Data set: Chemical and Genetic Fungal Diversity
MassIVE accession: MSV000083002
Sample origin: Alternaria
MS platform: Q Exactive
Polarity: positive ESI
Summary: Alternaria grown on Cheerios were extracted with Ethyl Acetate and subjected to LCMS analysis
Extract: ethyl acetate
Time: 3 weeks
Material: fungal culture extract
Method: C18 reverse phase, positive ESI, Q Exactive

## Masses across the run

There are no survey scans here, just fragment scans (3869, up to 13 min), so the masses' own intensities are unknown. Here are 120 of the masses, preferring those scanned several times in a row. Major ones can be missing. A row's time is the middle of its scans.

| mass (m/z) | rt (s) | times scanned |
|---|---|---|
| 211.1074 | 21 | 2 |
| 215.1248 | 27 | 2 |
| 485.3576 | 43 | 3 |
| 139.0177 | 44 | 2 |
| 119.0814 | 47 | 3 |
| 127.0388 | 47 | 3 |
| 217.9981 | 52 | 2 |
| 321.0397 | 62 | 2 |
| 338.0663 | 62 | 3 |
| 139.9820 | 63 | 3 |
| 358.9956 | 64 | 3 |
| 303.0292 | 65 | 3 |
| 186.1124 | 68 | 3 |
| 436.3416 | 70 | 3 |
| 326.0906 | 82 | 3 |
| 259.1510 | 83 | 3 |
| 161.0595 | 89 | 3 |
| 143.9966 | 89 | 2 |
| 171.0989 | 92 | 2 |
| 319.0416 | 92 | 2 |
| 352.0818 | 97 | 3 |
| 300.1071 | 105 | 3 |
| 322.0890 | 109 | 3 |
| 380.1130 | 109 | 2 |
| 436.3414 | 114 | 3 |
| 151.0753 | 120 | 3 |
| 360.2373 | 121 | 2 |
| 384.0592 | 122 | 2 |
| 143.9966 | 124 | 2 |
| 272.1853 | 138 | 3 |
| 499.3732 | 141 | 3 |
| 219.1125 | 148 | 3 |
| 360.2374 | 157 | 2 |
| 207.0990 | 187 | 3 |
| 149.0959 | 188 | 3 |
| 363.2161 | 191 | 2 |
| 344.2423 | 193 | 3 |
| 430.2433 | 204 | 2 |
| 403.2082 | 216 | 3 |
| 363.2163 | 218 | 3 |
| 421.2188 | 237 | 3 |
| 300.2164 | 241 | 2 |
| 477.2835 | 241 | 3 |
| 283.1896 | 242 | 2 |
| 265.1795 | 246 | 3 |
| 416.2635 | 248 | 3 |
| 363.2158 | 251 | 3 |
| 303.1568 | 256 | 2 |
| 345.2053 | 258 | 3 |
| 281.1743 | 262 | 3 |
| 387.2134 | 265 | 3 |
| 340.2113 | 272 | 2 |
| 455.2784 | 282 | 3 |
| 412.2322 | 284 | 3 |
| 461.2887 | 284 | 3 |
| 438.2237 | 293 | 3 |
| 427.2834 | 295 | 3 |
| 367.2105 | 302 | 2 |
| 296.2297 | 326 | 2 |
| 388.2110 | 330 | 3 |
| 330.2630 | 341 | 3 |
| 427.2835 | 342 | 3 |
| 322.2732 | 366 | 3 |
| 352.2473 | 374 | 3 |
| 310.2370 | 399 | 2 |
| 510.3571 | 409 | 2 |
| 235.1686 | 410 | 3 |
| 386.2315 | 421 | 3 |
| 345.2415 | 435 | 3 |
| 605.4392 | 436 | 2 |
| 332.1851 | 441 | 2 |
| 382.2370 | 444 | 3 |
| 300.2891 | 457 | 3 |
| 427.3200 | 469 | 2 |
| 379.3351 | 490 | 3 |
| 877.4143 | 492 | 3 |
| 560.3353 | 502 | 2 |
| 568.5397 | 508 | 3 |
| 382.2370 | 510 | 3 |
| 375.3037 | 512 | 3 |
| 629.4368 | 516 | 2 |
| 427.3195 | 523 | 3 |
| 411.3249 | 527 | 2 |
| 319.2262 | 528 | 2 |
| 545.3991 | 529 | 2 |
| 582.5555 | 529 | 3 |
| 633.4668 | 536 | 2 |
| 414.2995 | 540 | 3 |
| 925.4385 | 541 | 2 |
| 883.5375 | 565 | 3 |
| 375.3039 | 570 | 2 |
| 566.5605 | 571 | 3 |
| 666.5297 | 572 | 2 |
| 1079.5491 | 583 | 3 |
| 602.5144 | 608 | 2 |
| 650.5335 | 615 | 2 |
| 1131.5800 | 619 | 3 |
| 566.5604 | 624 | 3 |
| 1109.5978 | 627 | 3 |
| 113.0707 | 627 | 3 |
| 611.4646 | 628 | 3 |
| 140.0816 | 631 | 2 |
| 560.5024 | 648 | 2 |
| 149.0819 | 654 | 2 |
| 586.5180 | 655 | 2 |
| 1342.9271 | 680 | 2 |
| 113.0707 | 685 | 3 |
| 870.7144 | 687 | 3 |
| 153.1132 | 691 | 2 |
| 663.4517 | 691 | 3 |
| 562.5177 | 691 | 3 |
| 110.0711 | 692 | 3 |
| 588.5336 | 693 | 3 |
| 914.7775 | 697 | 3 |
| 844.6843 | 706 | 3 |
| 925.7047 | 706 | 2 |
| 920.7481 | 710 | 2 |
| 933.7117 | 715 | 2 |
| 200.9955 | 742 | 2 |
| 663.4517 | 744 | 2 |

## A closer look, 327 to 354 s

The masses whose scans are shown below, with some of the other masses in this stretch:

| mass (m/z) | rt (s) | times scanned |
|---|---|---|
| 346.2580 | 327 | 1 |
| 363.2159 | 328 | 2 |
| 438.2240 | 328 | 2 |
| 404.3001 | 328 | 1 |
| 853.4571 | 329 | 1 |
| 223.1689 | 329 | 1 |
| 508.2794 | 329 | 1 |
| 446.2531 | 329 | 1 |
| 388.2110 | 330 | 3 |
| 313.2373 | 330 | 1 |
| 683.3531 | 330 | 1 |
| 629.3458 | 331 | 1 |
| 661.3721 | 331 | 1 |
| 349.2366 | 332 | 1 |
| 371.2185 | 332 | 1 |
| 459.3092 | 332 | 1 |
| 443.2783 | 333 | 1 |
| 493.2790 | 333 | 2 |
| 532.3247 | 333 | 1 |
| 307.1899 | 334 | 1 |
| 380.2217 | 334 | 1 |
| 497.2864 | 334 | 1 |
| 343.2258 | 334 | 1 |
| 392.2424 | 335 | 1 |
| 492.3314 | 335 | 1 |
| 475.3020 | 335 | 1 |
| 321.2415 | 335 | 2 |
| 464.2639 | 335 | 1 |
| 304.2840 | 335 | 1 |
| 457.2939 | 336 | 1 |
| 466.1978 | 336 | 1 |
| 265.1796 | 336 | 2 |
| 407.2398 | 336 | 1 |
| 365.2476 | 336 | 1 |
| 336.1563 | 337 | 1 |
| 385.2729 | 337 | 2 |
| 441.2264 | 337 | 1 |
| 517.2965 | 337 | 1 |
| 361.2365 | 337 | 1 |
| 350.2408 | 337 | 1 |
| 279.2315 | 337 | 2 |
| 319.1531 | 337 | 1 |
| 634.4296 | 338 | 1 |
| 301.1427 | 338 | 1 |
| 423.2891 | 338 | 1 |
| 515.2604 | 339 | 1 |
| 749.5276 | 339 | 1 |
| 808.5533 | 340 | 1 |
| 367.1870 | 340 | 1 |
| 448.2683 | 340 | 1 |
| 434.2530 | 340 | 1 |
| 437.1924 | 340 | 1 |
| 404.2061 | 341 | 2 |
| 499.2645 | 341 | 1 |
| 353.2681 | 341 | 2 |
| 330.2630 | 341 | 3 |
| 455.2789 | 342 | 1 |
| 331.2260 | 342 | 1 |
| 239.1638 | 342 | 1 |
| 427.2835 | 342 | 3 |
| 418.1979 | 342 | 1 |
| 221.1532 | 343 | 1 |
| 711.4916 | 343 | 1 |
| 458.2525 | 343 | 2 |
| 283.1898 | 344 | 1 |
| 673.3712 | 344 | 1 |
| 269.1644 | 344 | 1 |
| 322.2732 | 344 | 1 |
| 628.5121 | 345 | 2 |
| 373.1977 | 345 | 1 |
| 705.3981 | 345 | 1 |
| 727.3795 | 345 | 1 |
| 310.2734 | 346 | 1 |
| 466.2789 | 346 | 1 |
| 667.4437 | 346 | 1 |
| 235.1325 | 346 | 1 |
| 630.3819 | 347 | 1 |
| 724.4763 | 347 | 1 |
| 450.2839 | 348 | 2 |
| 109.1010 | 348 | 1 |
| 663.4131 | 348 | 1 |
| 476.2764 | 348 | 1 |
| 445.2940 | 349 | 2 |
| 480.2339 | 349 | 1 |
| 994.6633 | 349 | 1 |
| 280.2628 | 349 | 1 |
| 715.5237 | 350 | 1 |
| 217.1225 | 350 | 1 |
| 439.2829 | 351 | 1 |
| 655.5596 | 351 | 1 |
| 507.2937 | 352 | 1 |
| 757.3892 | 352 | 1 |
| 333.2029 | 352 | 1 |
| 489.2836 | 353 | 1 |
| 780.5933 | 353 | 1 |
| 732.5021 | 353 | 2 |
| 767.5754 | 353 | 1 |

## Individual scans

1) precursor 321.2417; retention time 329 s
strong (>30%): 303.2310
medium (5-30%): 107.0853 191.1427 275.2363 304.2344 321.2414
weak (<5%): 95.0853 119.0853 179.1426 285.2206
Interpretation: Ion formula C20H33O3+; adduct and structure open.
Annotated peaks:
- 321.2414 = precursor
- 303.2310 = C20H31O2+
- 285.2206 = C20H29O+
- 275.2363 = C19H31O+
- 191.1427 = C13H19O+
- 179.1426 = C12H19O+
- 119.0853 = C9H11+
- 107.0853 = C8H11+
- 95.0853 = C7H11+

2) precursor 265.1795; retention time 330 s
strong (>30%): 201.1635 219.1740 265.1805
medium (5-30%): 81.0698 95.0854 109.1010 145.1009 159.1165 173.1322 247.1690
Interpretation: Ion C16H25O3+, likely [M+H]+ of C16H24O3; structure open.
Annotated peaks:
- 265.1805 = precursor
- 247.1690 = C16H23O2+
- 219.1740 = C15H23O+
- 201.1635 = C15H21+
- 173.1322 = C13H17+
- 159.1165 = C12H15+
- 145.1009 = C11H13+
- 109.1010 = C8H13+
- 95.0854 = C7H11+
- 81.0698 = C6H9+

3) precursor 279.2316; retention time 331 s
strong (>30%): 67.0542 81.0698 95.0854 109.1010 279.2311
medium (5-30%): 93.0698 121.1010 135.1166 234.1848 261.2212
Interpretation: Ion formula C18H31O2+; adduct and structure open.
Annotated peaks:
- 279.2311 = precursor
- 261.2212 = C18H29O+
- 135.1166 = C10H15+
- 109.1010 = C8H13+
- 95.0854 = C7H11+
- 93.0698 = C7H9+
- 81.0698 = C6H9+
- 67.0542 = C5H7+

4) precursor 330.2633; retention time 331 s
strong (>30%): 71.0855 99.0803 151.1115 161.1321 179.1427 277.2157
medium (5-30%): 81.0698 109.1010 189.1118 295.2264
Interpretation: Ion C18H36NO4+, likely [M+NH4]+ of C18H32O4; structure open.
Annotated peaks:
- 295.2264 = C18H31O3+
- 277.2157 = C18H29O2+
- 189.1118 = C9H17O4+
- 179.1427 = C12H19O+
- 161.1321 = C12H17+
- 151.1115 = C10H15O+
- 109.1010 = C8H13+
- 99.0803 = C6H11O+
- 81.0698 = C6H9+
- 71.0855 = C5H11+

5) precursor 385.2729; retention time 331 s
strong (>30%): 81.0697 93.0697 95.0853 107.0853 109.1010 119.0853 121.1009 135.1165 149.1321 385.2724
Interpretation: Ion formula C25H37O3+; adduct and structure open. Class: Prenol lipids.
Annotated peaks:
- 385.2724 = precursor
- 149.1321 = C11H17+
- 135.1165 = C10H15+
- 119.0853 = C9H11+
- 109.1010 = C8H13+
- 107.0853 = C8H11+
- 95.0853 = C7H11+
- 93.0697 = C7H9+
- 81.0697 = C6H9+

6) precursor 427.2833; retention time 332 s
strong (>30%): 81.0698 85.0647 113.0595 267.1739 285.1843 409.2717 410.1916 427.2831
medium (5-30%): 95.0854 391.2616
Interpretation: Ion formula C27H39O4+; adduct and structure open.
Annotated peaks:
- 427.2831 = precursor
- 409.2717 = C27H37O3+
- 391.2616 = C27H35O2+
- 285.1843 = C19H25O2+
- 267.1739 = C19H23O+
- 113.0595 = C6H9O2+
- 95.0854 = C7H11+
- 85.0647 = C5H9O+
- 81.0698 = C6H9+

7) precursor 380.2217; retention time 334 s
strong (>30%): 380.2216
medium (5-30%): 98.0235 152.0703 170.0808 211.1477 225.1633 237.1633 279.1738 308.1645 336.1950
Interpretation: Ion formula C24H30NO3+; adduct and structure open.
Annotated peaks:
- 380.2216 = precursor
- 336.1950 = C22H26NO2+
- 308.1645 = C20H22NO2+
- 279.1738 = C20H23O+
- 237.1633 = C18H21+
- 225.1633 = C17H21+
- 211.1477 = C16H19+
- 170.0808 = C8H12NO3+
- 152.0703 = C8H10NO2+
- 98.0235 = C4H4NO2+

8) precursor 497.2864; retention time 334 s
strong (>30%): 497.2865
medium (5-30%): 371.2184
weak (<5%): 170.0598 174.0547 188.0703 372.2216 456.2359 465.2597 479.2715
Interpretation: Ion C28H42NaO6+, likely [M+Na]+ of C28H42O6; structure open.
Annotated peaks:
- 497.2865 = precursor
- 465.2597 = C27H38NaO5+
- 371.2184 = C21H32NaO4+

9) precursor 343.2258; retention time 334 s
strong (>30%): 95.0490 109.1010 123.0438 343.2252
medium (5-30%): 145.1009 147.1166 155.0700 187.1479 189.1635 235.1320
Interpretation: Ion formula C22H31O3+; adduct and structure open. Class: Prenol lipids.
Annotated peaks:
- 343.2252 = precursor
- 235.1320 = C14H19O3+
- 189.1635 = C14H21+
- 187.1479 = C14H19+
- 155.0700 = C8H11O3+
- 147.1166 = C11H15+
- 145.1009 = C11H13+
- 123.0438 = C7H7O2+
- 109.1010 = C8H13+
- 95.0490 = C6H7O+

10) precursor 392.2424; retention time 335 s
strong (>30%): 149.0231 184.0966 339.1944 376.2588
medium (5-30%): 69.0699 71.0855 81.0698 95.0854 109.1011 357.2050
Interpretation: Ion formula C22H34NO5+; adduct and structure open.
Annotated peaks:
- 357.2050 = C22H29O4+
- 339.1944 = C22H27O3+
- 184.0966 = C9H14NO3+
- 149.0231 = C8H5O3+
- 109.1011 = C8H13+
- 95.0854 = C7H11+
- 81.0698 = C6H9+
- 71.0855 = C5H11+
- 69.0699 = C5H9+

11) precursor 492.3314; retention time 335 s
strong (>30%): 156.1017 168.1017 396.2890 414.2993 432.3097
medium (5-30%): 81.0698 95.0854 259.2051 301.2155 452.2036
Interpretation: Appears at about the same time as scan 8, and together they fit one molecule, C28H42O6, as [M+Na]+ there and [M+NH4]+ here. That would make the ion C28H46NO6+.
Annotated peaks:
- 432.3097 = C26H42NO4+
- 414.2993 = C26H40NO3+
- 396.2890 = C26H38NO2+
- 301.2155 = C20H29O2+
- 259.2051 = C18H27O+
- 168.1017 = C9H14NO2+
- 156.1017 = C8H14NO2+
- 95.0854 = C7H11+
- 81.0698 = C6H9+

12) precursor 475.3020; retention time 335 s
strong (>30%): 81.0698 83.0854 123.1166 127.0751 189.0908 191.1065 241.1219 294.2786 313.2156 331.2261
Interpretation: Ion C28H43O6+, likely [M+H]+ of C28H42O6; structure open.
Annotated peaks:
- 331.2261 = C21H31O3+
- 313.2156 = C21H29O2+
- 241.1219 = C16H17O2+
- 191.1065 = C12H15O2+
- 189.0908 = C12H13O2+
- 127.0751 = C7H11O2+
- 123.1166 = C9H15+
- 83.0854 = C6H11+
- 81.0698 = C6H9+

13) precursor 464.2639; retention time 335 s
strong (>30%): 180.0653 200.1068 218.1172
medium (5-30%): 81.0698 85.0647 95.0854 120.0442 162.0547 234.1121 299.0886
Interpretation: Best ion formula, uncertain: C25H38NO7+.
Annotated peaks:
- 234.1121 = C13H16NO3+
- 218.1172 = C13H16NO2+
- 200.1068 = C13H14NO+
- 180.0653 = C9H10NO3+
- 162.0547 = C9H8NO2+
- 120.0442 = C7H6NO+
- 95.0854 = C7H11+
- 85.0647 = C5H9O+
- 81.0698 = C6H9+

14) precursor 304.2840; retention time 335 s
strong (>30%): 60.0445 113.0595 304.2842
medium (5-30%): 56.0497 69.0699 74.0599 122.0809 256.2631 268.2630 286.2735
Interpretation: Ion formula C17H38NO3+; adduct and structure open. Class: Organonitrogen compounds.
Annotated peaks:
- 304.2842 = precursor
- 286.2735 = C17H36NO2+
- 268.2630 = C17H34NO+
- 256.2631 = C16H34NO+
- 122.0809 = C4H12NO3+
- 113.0595 = C6H9O2+
- 74.0599 = C3H8NO+
- 69.0699 = C5H9+
- 60.0445 = C2H6NO+
- 56.0497 = C3H6N+

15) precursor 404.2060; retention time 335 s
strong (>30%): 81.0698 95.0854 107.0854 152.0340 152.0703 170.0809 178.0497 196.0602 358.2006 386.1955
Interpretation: Ion C22H30NO6+, likely [M+H]+ of C22H29NO6; structure open.
Annotated peaks:
- 386.1955 = C22H28NO5+
- 358.2006 = C21H28NO4+
- 196.0602 = C9H10NO4+
- 178.0497 = C9H8NO3+
- 170.0809 = C8H12NO3+
- 152.0703 = C8H10NO2+
- 152.0340 = C7H6NO3+
- 107.0854 = C8H11+
- 95.0854 = C7H11+
- 81.0698 = C6H9+

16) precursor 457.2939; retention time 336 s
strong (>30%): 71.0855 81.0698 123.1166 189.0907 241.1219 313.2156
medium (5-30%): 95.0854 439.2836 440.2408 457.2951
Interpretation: Ion formula C28H41O5+; adduct and structure open.
Annotated peaks:
- 457.2951 = precursor
- 439.2836 = C28H39O4+
- 313.2156 = C21H29O2+
- 241.1219 = C16H17O2+
- 189.0907 = C12H13O2+
- 123.1166 = C9H15+
- 95.0854 = C7H11+
- 81.0698 = C6H9+
- 71.0855 = C5H11+

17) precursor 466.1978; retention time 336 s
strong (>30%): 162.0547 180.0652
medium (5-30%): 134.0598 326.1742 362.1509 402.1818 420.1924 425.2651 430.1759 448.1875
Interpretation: Mass differences fit H2O to 448.1875, 2 H2O to 430.1759, CH2O2 to 420.1924, CH2O2 + H2O to 402.1818. Candidate ion formulas, none certain: C25H28N3O6+, score 0.14. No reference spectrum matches.

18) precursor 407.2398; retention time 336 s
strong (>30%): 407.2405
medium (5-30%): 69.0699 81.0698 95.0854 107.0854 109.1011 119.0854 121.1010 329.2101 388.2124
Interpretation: Best ion formula, uncertain: C21H36NaO6+. This scan alone may not settle the call.
Annotated peaks:
- 407.2405 = precursor
- 329.2101 = C21H29O3+
- 119.0854 = C9H11+
- 109.1011 = C8H13+
- 107.0854 = C8H11+
- 95.0854 = C7H11+
- 81.0698 = C6H9+
- 69.0699 = C5H9+

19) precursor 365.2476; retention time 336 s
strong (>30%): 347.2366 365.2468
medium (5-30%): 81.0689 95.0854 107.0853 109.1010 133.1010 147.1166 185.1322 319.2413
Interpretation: Best ion formula, uncertain: C25H33O2+.
Annotated peaks:
- 365.2468 = precursor
- 347.2366 = C25H31O+
- 319.2413 = C24H31+
- 185.1322 = C14H17+
- 147.1166 = C11H15+
- 133.1010 = C10H13+
- 109.1010 = C8H13+
- 107.0853 = C8H11+
- 95.0854 = C7H11+
- 81.0689 = C6H9+

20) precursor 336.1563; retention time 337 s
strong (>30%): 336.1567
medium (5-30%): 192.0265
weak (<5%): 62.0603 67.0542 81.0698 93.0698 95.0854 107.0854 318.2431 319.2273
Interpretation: Best ion formula, uncertain: C19H23NNaO3+. This ion alone may not settle the call.

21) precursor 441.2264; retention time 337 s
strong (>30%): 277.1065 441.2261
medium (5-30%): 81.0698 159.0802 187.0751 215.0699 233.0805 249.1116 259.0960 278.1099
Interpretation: Ion formula C26H33O6+; adduct and structure open.
Annotated peaks:
- 441.2261 = precursor
- 277.1065 = C15H17O5+
- 259.0960 = C15H15O4+
- 249.1116 = C14H17O4+
- 233.0805 = C13H13O4+
- 215.0699 = C13H11O3+
- 187.0751 = C12H11O2+
- 159.0802 = C11H11O+
- 81.0698 = C6H9+

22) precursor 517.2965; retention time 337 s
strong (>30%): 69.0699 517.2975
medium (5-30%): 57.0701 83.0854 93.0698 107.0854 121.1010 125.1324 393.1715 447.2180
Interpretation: Candidate ion formulas, none certain: C30H45O5S+, score 0.80. Under C30H45O5S+: fragments: 447.2180 C25H35O5S+, 393.1715 C21H29O5S+, 125.1324 C9H17+, 107.0854 C8H11+, 93.0698 C7H9+, 83.0854 C6H11+, 69.0699 C5H9+, 57.0701 C4H9+. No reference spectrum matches.

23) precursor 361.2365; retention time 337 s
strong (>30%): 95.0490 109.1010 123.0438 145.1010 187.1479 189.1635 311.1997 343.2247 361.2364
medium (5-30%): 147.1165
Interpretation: Ion formula C22H33O4+; adduct and structure open. Class: Prenol lipids.
Annotated peaks:
- 361.2364 = precursor
- 311.1997 = C21H27O2+
- 189.1635 = C14H21+
- 187.1479 = C14H19+
- 147.1165 = C11H15+
- 145.1010 = C11H13+
- 123.0438 = C7H7O2+
- 109.1010 = C8H13+
- 95.0490 = C6H7O+

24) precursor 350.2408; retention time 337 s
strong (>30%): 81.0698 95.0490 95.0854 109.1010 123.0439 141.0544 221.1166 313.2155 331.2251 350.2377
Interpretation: Best ion formula, uncertain: C21H33O4+. What was isolated is the M+1 isotope of that ion.

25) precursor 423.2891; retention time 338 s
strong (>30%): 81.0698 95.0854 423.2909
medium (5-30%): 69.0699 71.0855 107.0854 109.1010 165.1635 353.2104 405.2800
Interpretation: Best ion formula, uncertain: C28H39O3+.
Annotated peaks:
- 423.2909 = precursor
- 353.2104 = C23H29O3+
- 165.1635 = C12H21+
- 109.1010 = C8H13+
- 107.0854 = C8H11+
- 95.0854 = C7H11+
- 81.0698 = C6H9+
- 71.0855 = C5H11+
- 69.0699 = C5H9+

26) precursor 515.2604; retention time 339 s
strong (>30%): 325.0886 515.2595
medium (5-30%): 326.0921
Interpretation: Ion C27H40NaO8+, likely [M+Na]+ of C27H40O8; structure open.
Annotated peaks:
- 515.2595 = precursor
- 325.0886 = C13H18NaO8+

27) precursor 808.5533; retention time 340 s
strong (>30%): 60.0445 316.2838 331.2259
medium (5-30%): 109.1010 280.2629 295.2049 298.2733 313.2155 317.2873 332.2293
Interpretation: Fragments with one fitting formula: 109.1010 C8H13+, 60.0445 C2H6NO+. No confident formula. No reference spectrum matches.

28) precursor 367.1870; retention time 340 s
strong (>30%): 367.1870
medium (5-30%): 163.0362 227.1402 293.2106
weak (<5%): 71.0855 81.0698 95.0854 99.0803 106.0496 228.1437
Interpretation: Ion C21H28NaO4+, likely [M+Na]+ of C21H28O4; structure open.
Annotated peaks:
- 367.1870 = precursor
- 227.1402 = C14H20NaO+
- 163.0362 = C7H8NaO3+
- 99.0803 = C6H11O+
- 95.0854 = C7H11+
- 81.0698 = C6H9+
- 71.0855 = C5H11+

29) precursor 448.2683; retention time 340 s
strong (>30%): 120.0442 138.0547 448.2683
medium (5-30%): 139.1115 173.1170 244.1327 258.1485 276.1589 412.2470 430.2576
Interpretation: Ion formula C25H38NO6+; adduct and structure open.
Annotated peaks:
- 448.2683 = precursor
- 430.2576 = C25H36NO5+
- 412.2470 = C25H34NO4+
- 276.1589 = C16H22NO3+
- 258.1485 = C16H20NO2+
- 244.1327 = C15H18NO2+
- 173.1170 = C9H17O3+
- 139.1115 = C9H15O+
- 138.0547 = C7H8NO2+
- 120.0442 = C7H6NO+

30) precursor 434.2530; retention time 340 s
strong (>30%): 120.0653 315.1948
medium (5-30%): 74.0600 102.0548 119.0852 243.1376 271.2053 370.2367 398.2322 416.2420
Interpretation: Ion C24H36NO6+, likely [M+H]+ of C24H35NO6; structure open.
Annotated peaks:
- 416.2420 = C24H34NO5+
- 398.2322 = C24H32NO4+
- 370.2367 = C23H32NO3+
- 315.1948 = C20H27O3+
- 271.2053 = C19H27O+
- 243.1376 = C16H19O2+
- 120.0653 = C4H10NO3+
- 119.0852 = C9H11+
- 102.0548 = C4H8NO2+
- 74.0600 = C3H8NO+

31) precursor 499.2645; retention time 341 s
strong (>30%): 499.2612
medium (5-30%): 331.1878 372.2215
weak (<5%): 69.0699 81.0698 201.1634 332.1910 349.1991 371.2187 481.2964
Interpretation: Fragments with one fitting formula: 81.0698 C6H9+, 69.0699 C5H9+. No confident formula. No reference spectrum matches.

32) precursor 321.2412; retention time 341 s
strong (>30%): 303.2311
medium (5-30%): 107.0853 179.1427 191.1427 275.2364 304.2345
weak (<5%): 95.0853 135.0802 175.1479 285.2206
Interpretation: Tentatively 12,15-Epoxy-13,14-dimethyloctadeca-12,14,16-trienoic acid, CC=Cc1oc(CCCCCCCCCCC(=O)O)c(C)c1C or a related isomer (C20H32O3, [M+H]+).
Annotated peaks:
- 303.2311 = C20H31O2+
- 285.2206 = C20H29O+
- 275.2364 = C19H31O+
- 191.1427 = C13H19O+
- 179.1427 = C12H19O+
- 175.1479 = C13H19+
- 135.0802 = C9H11O+
- 107.0853 = C8H11+
- 95.0853 = C7H11+

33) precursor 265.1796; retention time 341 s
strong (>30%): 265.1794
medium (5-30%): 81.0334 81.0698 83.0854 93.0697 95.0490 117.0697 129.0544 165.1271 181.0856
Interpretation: Ion formula C16H25O3+; adduct and structure open.
Annotated peaks:
- 265.1794 = precursor
- 181.0856 = C10H13O3+
- 165.1271 = C11H17O+
- 129.0544 = C6H9O3+
- 117.0697 = C9H9+
- 95.0490 = C6H7O+
- 93.0697 = C7H9+
- 83.0854 = C6H11+
- 81.0698 = C6H9+
- 81.0334 = C5H5O+

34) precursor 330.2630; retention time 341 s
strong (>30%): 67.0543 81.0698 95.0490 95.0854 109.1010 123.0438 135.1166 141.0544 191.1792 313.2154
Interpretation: Ion C18H36NO4+, likely [M+NH4]+ of C18H32O4; structure open.
Annotated peaks:
- 141.0544 = C7H9O3+
- 135.1166 = C10H15+
- 123.0438 = C7H7O2+
- 109.1010 = C8H13+
- 95.0854 = C7H11+
- 95.0490 = C6H7O+
- 81.0698 = C6H9+
- 67.0543 = C5H7+

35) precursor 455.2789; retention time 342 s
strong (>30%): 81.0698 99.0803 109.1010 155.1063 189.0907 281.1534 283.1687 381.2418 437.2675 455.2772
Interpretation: Ion formula C28H39O5+; adduct and structure open.
Annotated peaks:
- 455.2772 = precursor
- 437.2675 = C28H37O4+
- 381.2418 = C25H33O3+
- 283.1687 = C19H23O2+
- 281.1534 = C19H21O2+
- 189.0907 = C12H13O2+
- 155.1063 = C9H15O2+
- 109.1010 = C8H13+
- 99.0803 = C6H11O+
- 81.0698 = C6H9+

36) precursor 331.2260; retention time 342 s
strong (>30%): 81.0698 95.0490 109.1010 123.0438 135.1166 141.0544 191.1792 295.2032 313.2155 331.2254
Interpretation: Ion formula C21H31O3+; adduct and structure open. Class: Prenol lipids.
Annotated peaks:
- 331.2254 = precursor
- 313.2155 = C21H29O2+
- 191.1792 = C14H23+
- 141.0544 = C7H9O3+
- 135.1166 = C10H15+
- 123.0438 = C7H7O2+
- 109.1010 = C8H13+
- 95.0490 = C6H7O+
- 81.0698 = C6H9+

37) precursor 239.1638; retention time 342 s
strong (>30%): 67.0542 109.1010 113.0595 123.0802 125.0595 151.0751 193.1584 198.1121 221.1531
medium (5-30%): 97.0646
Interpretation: Best ion formula, uncertain: C14H23O3+.
Annotated peaks:
- 221.1531 = C14H21O2+
- 193.1584 = C13H21O+
- 151.0751 = C9H11O2+
- 125.0595 = C7H9O2+
- 123.0802 = C8H11O+
- 113.0595 = C6H9O2+
- 109.1010 = C8H13+
- 97.0646 = C6H9O+
- 67.0542 = C5H7+

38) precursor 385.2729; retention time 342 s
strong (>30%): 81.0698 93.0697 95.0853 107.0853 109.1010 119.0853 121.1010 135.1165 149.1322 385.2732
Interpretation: Level 2: terpestacin | C25H38O4 | [M+H-H2O]+ | CC1=CCC2(C)C(=O)C(O)=C(C(C)CO)C2CC=C(C)C(O)CCC(C)=CCC1. Compound class: Organic oxygen compounds / Organooxygen compounds.
Annotated peaks:
- 385.2732 = precursor
- 149.1322 = C11H17+
- 135.1165 = C10H15+
- 119.0853 = C9H11+
- 109.1010 = C8H13+
- 107.0853 = C8H11+
- 95.0853 = C7H11+
- 93.0697 = C7H9+
- 81.0698 = C6H9+

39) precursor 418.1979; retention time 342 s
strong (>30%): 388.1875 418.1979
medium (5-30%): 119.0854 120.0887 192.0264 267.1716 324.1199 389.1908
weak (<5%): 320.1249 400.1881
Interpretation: Best ion formula, uncertain: C24H29NNaO4+. This ion alone may not settle the call.
Annotated peaks:
- 418.1979 = precursor
- 400.1881 = C24H27NNaO3+
- 388.1875 = C23H27NNaO3+
- 324.1199 = C17H19NNaO4+
- 320.1249 = C18H19NNaO3+
- 267.1716 = C17H24NaO+
- 192.0264 = C7H7NNaO4+
- 119.0854 = C9H11+

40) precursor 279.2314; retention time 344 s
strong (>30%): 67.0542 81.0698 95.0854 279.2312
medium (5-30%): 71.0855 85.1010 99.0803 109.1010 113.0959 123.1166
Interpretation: Ion formula C18H31O2+; adduct and structure open. Class: Fatty Acyls.
Annotated peaks:
- 279.2312 = precursor
- 123.1166 = C9H15+
- 113.0959 = C7H13O+
- 109.1010 = C8H13+
- 99.0803 = C6H11O+
- 95.0854 = C7H11+
- 85.1010 = C6H13+
- 81.0698 = C6H9+
- 71.0855 = C5H11+
- 67.0542 = C5H7+

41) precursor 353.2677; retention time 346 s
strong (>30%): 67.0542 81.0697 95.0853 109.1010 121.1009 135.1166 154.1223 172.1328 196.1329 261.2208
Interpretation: Ion formula C21H37O4+; adduct and structure open.
Annotated peaks:
- 261.2208 = C18H29O+
- 135.1166 = C10H15+
- 109.1010 = C8H13+
- 95.0853 = C7H11+
- 81.0697 = C6H9+
- 67.0542 = C5H7+

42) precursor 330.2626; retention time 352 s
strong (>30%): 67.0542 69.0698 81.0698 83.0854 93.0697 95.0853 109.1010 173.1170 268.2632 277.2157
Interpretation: Ion formula C18H36NO4+; adduct and structure open.
Annotated peaks:
- 277.2157 = C18H29O2+
- 268.2632 = C17H34NO+
- 173.1170 = C9H17O3+
- 109.1010 = C8H13+
- 95.0853 = C7H11+
- 93.0697 = C7H9+
- 83.0854 = C6H11+
- 81.0698 = C6H9+
- 69.0698 = C5H9+
- 67.0542 = C5H7+

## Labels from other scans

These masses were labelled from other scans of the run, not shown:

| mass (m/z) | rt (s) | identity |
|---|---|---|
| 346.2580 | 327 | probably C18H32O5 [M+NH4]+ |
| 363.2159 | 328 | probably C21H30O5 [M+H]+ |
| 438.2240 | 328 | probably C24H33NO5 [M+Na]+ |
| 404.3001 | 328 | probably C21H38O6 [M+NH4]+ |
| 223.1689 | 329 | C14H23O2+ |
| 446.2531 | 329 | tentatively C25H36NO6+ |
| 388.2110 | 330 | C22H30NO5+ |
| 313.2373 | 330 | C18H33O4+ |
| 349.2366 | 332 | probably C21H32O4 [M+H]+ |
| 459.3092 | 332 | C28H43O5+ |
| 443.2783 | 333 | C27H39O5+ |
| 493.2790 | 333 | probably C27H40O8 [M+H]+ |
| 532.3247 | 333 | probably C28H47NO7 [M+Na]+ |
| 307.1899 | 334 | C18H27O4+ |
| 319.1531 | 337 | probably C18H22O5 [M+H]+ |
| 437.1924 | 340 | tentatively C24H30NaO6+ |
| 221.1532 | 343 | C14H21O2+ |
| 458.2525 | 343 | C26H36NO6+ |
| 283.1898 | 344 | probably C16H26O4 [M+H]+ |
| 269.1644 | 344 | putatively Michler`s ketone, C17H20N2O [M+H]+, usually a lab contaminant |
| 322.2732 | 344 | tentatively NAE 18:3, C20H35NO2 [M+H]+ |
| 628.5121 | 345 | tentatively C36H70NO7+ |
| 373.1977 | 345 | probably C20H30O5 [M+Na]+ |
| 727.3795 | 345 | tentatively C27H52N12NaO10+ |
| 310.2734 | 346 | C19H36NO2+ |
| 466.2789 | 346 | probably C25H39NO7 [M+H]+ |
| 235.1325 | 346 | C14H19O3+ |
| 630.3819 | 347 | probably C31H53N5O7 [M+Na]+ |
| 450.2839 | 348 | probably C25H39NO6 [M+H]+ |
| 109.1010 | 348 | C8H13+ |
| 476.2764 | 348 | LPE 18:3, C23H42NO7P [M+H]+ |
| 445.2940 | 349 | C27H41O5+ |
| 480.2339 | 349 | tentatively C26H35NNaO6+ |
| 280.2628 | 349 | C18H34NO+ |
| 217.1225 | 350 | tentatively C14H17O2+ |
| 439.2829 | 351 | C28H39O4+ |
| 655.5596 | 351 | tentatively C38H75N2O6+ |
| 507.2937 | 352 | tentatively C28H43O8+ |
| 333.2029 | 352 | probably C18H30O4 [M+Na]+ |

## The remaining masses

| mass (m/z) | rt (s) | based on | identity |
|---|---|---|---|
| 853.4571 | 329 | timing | probably [2M+Na]+ of the molecule that gives 438.2240 (C24H33NO5) |
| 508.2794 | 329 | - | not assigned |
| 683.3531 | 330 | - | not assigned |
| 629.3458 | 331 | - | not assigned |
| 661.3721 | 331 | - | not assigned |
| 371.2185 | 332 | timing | probably [M+Na]+ of the molecule that gives 349.2366 (C21H32O4) |
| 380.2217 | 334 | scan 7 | C24H30NO3+ |
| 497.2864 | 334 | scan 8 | probably C28H42O6 [M+Na]+ |
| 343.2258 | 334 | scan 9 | C22H31O3+ |
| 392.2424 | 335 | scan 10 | C22H34NO5+ |
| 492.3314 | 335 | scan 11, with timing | probably [M+NH4]+ of the molecule that gives 497.2864 (C28H42O6) |
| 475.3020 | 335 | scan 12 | probably C28H42O6 [M+H]+ |
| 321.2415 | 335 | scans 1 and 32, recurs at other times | tentatively 12,15-Epoxy-13,14-dimethyloctadeca-12,14,16-trienoic acid or an isomer, C20H32O3 [M+H]+ (perhaps background, or a peak's tail) |
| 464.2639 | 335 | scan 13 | tentatively C25H38NO7+ |
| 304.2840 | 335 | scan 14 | C17H38NO3+ |
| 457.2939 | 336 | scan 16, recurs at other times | C28H41O5+ (perhaps background, or a peak's tail) |
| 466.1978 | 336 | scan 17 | not assigned |
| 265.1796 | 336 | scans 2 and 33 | probably C16H24O3 [M+H]+ |
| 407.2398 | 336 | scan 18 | tentatively C21H36NaO6+ |
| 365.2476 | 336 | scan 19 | tentatively C25H33O2+ |
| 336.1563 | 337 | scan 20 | tentatively C19H23NNaO3+ |
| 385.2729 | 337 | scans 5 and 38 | putatively terpestacin, C25H38O4 [M+H-H2O]+ |
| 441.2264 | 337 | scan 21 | C26H33O6+ |
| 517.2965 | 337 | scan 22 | not assigned |
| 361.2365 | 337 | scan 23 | C22H33O4+ |
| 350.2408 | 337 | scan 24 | perhaps an isotope peak of C21H33O4+ |
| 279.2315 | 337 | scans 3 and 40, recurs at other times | C18H31O2+ (perhaps background, or a peak's tail) |
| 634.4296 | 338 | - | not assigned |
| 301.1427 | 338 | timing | probably [M+H-H2O]+ of the molecule that gives 319.1531 (C18H22O5) |
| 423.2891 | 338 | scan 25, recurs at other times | tentatively C28H39O3+ (perhaps background, or a peak's tail) |
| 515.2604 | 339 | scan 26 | probably C27H40O8 [M+Na]+ |
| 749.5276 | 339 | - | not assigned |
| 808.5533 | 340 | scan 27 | not assigned |
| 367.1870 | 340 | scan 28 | probably C21H28O4 [M+Na]+ |
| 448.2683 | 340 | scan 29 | C25H38NO6+ |
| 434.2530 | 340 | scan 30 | probably C24H35NO6 [M+H]+ |
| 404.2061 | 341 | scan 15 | probably C22H29NO6 [M+H]+ |
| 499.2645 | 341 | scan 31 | not assigned |
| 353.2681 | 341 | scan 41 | C21H37O4+ |
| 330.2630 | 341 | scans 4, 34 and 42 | probably C18H32O4 [M+NH4]+ |
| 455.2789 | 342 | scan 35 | C28H39O5+ |
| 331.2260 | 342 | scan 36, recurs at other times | C21H31O3+ (perhaps background, or a peak's tail) |
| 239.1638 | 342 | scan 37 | tentatively C14H23O3+ |
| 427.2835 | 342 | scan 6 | C27H39O4+ |
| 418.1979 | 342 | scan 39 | tentatively C24H29NNaO4+ |
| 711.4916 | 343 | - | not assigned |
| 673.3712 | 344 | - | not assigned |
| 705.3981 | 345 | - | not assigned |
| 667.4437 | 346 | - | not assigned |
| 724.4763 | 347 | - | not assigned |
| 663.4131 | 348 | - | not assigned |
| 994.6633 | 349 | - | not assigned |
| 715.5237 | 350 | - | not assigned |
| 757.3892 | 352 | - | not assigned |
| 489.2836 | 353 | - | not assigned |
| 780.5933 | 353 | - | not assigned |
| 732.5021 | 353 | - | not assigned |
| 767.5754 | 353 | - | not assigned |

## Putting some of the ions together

- At 328 s, 2 masses probably come from one molecule, C24H33NO5: 438.2240 [M+Na]+ and 853.4571 [2M+Na]+.
- At 332 s, 2 masses probably come from one molecule, C21H32O4: 349.2366 [M+H]+ and 371.2185 [M+Na]+.
- At 334 s, 2 masses probably come from one molecule, C28H42O6: 497.2864 [M+Na]+ and 492.3314 [M+NH4]+.
- At 337 s, 2 masses probably come from one molecule, C18H22O5: 319.1531 [M+H]+ and 301.1427 [M+H-H2O]+.